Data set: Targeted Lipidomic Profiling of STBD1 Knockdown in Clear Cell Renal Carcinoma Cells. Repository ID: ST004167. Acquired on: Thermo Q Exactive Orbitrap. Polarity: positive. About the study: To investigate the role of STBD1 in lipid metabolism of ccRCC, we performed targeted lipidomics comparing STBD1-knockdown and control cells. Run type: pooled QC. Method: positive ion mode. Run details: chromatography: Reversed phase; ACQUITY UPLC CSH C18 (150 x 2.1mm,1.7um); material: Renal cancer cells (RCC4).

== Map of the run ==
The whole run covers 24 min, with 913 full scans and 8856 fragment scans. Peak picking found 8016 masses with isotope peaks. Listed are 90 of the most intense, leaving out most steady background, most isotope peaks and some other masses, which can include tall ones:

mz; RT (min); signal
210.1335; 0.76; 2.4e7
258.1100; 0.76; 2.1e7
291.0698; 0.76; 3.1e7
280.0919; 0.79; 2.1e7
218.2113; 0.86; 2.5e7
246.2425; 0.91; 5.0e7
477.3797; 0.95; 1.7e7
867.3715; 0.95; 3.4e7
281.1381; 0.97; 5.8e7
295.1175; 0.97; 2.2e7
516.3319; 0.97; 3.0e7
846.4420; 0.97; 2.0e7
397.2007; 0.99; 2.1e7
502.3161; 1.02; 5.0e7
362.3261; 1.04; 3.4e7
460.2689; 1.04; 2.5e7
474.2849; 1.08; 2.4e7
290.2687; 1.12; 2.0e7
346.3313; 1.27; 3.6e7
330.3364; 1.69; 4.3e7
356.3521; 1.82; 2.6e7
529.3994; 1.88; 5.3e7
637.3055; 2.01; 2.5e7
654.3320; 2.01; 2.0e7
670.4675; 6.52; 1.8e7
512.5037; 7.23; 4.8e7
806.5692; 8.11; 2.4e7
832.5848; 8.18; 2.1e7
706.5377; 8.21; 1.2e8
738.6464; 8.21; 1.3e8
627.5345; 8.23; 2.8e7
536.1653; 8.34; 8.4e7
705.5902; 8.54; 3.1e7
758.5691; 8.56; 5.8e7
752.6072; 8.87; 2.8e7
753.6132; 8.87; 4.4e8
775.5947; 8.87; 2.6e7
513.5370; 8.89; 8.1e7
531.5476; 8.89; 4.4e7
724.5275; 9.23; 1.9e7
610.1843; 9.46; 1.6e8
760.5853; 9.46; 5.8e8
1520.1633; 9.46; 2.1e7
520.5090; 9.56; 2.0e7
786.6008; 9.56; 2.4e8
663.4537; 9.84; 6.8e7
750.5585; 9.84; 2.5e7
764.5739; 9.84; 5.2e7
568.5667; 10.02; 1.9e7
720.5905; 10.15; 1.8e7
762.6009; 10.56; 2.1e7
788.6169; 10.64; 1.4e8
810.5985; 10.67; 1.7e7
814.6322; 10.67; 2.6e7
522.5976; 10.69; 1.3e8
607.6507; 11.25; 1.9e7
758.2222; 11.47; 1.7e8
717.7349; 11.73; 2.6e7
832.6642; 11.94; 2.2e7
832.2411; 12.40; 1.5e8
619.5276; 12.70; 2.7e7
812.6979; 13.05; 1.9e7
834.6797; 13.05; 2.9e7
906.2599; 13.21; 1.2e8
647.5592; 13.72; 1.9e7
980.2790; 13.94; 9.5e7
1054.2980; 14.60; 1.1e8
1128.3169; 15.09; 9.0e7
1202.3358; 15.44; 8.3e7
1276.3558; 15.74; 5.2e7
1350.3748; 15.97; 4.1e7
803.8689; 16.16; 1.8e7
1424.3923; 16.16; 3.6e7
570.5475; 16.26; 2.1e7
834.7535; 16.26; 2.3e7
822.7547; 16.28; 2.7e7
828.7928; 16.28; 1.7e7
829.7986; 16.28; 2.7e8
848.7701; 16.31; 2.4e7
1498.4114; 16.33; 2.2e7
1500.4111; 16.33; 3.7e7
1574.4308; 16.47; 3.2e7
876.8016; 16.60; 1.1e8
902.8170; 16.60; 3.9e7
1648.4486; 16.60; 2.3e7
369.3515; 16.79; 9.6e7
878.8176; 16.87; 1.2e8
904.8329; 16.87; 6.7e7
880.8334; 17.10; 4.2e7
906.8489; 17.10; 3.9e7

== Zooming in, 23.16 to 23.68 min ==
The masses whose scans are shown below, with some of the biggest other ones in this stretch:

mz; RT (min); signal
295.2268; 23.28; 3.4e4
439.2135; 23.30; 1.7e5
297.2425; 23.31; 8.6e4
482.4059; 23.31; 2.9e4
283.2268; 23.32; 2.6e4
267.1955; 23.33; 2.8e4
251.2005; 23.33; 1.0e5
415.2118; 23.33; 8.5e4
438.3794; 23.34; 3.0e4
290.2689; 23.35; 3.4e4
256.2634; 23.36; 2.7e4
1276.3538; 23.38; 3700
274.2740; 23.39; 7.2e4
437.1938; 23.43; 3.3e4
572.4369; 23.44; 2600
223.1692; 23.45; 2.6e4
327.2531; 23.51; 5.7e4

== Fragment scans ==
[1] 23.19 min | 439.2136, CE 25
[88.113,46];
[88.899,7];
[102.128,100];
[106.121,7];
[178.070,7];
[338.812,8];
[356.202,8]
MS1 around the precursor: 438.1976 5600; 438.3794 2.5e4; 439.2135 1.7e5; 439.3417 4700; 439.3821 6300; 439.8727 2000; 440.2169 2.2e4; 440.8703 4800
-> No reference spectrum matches. Formula: undetermined. Low-mass fragments fit 102.128 C6H16N+, 88.113 C5H14N+.

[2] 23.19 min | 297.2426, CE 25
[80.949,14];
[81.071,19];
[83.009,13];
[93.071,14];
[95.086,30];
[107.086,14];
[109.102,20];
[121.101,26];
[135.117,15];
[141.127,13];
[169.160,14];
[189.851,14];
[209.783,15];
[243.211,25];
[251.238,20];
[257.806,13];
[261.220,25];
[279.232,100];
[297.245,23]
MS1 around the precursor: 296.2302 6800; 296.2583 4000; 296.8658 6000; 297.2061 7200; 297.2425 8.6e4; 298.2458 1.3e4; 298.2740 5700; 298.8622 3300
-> Fragments: 243.211 C18H27+, 121.101 C9H13+, 95.086 C7H11+. Composition C18H33O3+; not identified further. Confidence 1.00.

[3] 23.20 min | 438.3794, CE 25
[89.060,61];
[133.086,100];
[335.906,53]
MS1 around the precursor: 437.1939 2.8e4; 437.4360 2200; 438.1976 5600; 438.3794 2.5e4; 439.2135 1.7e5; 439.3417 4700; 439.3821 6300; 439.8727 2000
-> C23H52NO6+; most likely C23H48O6 as [M+NH4]+. No structure assigned. This scan alone may not settle the call. Confidence 0.75.
Possible structures for C23H48O6 [M+NH4]+ (probability): 2-[2-[2-[2-(2-tridecoxyethoxy)ethoxy]ethoxy]ethoxy]ethanol, CCCCCCCCCCCCCOCCOCCOCCOCCOCCO (34%); none of these (66%)

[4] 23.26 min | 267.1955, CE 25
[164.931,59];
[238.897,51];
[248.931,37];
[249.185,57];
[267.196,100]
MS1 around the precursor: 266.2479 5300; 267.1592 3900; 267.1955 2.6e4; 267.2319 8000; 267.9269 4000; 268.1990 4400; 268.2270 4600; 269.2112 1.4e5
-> Tentative composition C16H27O3+. This scan alone may not settle the call.

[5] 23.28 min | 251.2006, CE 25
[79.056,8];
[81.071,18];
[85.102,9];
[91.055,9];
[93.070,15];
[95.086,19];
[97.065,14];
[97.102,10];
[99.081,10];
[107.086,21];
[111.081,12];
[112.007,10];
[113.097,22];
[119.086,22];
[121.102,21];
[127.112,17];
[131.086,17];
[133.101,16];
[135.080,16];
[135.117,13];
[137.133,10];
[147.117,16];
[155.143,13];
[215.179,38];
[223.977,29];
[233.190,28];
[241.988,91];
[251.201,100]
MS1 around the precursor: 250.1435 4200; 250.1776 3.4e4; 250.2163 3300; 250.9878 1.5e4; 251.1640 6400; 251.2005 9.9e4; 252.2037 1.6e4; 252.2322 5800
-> Fragments: 233.190 C16H25O+, 121.102 C9H13+, 119.086 C9H11+, 113.097 C7H13O+, 107.086 C8H11+, 95.086 C7H11+. Composition C16H27O2+; not identified further. Confidence 0.91.

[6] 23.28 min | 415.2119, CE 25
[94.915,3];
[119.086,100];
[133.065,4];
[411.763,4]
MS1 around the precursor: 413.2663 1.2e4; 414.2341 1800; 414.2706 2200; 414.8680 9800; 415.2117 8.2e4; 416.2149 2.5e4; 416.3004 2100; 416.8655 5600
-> Tentative composition C24H31O6+. Confidence 0.81.
Possible structures for C24H30O6 [M+H]+ (probability): CCc1ccc(C2OC3COC(c4ccc(CC)cc4)OC3C(C(O)CO)O2)cc1 (24%); Dimethyldibenzylidene sorbitol, Cc1ccc(C2OC3COC(c4ccc(C)c(C)c4)OC3C(C(O)CO)O2)cc1C (10%); none of these (66%)

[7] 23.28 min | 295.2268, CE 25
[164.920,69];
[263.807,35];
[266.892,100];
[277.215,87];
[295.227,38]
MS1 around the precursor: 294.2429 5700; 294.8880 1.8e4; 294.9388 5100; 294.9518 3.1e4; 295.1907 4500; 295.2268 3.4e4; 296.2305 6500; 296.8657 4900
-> Tentative composition C18H31O3+. Some main peaks are unassigned, so the spectrum may be mixed. The spectrum may be mixed.

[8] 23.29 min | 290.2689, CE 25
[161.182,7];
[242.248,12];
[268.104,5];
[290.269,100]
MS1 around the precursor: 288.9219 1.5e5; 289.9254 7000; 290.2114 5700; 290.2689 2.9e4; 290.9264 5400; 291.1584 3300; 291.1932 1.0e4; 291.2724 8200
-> Tentative composition C16H36NO3+.

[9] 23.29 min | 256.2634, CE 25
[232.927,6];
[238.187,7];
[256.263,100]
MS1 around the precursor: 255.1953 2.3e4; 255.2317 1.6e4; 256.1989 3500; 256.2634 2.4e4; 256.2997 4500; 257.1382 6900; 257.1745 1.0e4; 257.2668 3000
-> Tentative composition C16H34NO+. This scan alone may not settle the call.

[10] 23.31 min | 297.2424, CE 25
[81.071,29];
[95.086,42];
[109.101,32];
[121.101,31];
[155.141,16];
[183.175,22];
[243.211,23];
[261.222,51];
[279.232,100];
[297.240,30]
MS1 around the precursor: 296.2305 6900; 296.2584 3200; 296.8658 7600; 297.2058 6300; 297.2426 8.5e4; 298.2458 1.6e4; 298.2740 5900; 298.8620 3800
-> Fragment formulas: 261.222 C18H29O+, 109.101 C8H13+, 95.086 C7H11+. Composition C18H33O3+; not identified further. Confidence 1.00.

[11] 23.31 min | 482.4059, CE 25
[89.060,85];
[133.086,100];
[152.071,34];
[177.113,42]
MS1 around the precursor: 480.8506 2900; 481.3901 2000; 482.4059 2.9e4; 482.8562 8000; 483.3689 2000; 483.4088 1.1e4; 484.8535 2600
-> Composition C25H56NO7+; not identified further. Confidence 0.96. Class: Organooxygen compounds. This scan alone may not settle the call.

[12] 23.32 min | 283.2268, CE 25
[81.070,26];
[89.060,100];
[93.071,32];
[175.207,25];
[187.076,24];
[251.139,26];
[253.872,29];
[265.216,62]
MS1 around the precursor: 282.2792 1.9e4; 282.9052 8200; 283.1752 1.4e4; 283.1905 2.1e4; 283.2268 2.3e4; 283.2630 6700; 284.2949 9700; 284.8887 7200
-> Tentative composition C17H31O3+. The spectrum may be mixed.

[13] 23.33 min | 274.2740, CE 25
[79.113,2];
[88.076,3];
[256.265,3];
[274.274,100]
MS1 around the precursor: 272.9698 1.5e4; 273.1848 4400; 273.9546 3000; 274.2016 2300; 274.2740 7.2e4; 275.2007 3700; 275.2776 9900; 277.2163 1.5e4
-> Fragment formulas: 256.265 C16H34NO+, 88.076 C4H10NO+. Composition C16H36NO2+; not identified further. Confidence 1.00.

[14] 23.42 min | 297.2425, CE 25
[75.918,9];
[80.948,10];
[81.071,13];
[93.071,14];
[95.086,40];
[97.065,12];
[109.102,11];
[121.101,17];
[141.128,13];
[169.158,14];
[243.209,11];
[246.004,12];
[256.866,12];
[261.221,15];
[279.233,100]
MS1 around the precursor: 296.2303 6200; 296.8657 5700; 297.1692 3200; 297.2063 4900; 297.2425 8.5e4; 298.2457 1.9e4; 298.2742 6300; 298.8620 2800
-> Peaks explained: 279.233 C18H31O2+, 141.128 C9H17O+, 121.101 C9H13+, 95.086 C7H11+, 93.071 C7H9+, 81.071 C6H9+. Composition C18H33O3+; not identified further. Confidence 1.00.

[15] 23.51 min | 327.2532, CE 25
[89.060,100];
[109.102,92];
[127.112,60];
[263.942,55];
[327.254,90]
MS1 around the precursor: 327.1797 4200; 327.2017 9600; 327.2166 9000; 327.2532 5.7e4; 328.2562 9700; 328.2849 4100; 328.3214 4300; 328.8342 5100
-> Assigned ions: 127.112 C8H15O+, 109.102 C8H13+. Composition C19H35O4+; not identified further. Confidence 0.92.

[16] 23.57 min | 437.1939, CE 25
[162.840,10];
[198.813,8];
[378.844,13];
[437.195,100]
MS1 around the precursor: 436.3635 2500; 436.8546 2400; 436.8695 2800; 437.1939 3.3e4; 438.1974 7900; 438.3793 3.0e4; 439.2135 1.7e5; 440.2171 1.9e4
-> Tentative composition C24H30NaO6+. This ion alone may not settle the call.

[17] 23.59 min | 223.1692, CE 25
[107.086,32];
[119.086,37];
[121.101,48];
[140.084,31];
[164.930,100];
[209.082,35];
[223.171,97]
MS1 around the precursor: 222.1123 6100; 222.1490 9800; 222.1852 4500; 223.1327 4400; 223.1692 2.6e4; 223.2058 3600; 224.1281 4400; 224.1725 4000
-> Peaks explained: 121.101 C9H13+, 119.086 C9H11+, 107.086 C8H11+. Tentative composition C14H23O2+. Confidence 0.71.
Possible structures for C14H22O2 [M+H]+ (probability): (2-butan-2-yl-1-ethynylcyclohexyl) acetate, C#CC1(OC(C)=O)CCCCC1C(C)CC (9%); COC(=O)C1CC2(C(C)C)C=CC1(C)CC2 (3%); none of these (88%)

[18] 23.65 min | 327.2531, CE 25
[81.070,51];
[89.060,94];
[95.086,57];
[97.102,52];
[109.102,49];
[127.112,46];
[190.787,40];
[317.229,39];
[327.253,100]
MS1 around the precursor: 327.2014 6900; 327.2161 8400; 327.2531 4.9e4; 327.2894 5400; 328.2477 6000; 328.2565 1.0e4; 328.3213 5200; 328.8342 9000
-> Assigned ions: 127.112 C8H15O+, 109.102 C8H13+, 97.102 C7H13+, 95.086 C7H11+, 81.070 C6H9+. Composition C19H35O4+; not identified further. Confidence 1.00.

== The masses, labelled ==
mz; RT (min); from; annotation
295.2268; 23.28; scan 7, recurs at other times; tentatively C18H31O3+ (the spectrum may be mixed) (perhaps background, or a peak's tail)
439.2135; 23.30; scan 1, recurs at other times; unassigned (perhaps background, or a peak's tail)
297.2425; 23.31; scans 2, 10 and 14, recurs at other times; C18H33O3+ (perhaps background, or a peak's tail)
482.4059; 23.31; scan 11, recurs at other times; probably C25H56NO7+ (perhaps background, or a peak's tail)
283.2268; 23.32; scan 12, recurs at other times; tentatively C17H31O3+ (the spectrum may be mixed) (perhaps background, or a peak's tail)
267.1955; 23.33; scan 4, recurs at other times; tentatively C16H27O3+ (perhaps background, or a peak's tail)
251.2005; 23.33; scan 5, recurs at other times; C16H27O2+ (perhaps background, or a peak's tail)
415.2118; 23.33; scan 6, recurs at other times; tentatively C24H31O6+ (perhaps background, or a peak's tail)
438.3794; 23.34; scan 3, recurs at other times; probably C23H48O6 [M+NH4]+ (perhaps background, or a peak's tail)
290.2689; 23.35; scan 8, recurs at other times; tentatively C16H36NO3+ (perhaps background, or a peak's tail)
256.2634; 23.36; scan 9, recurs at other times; tentatively C16H34NO+ (perhaps background, or a peak's tail)
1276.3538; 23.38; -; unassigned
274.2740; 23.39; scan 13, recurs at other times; C16H36NO2+ (perhaps background, or a peak's tail)
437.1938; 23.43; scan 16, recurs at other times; tentatively C24H30NaO6+ (perhaps background, or a peak's tail)
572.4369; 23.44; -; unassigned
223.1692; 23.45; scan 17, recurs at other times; tentatively C14H23O2+ (perhaps background, or a peak's tail)
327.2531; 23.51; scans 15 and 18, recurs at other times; C19H35O4+ (perhaps background, or a peak's tail)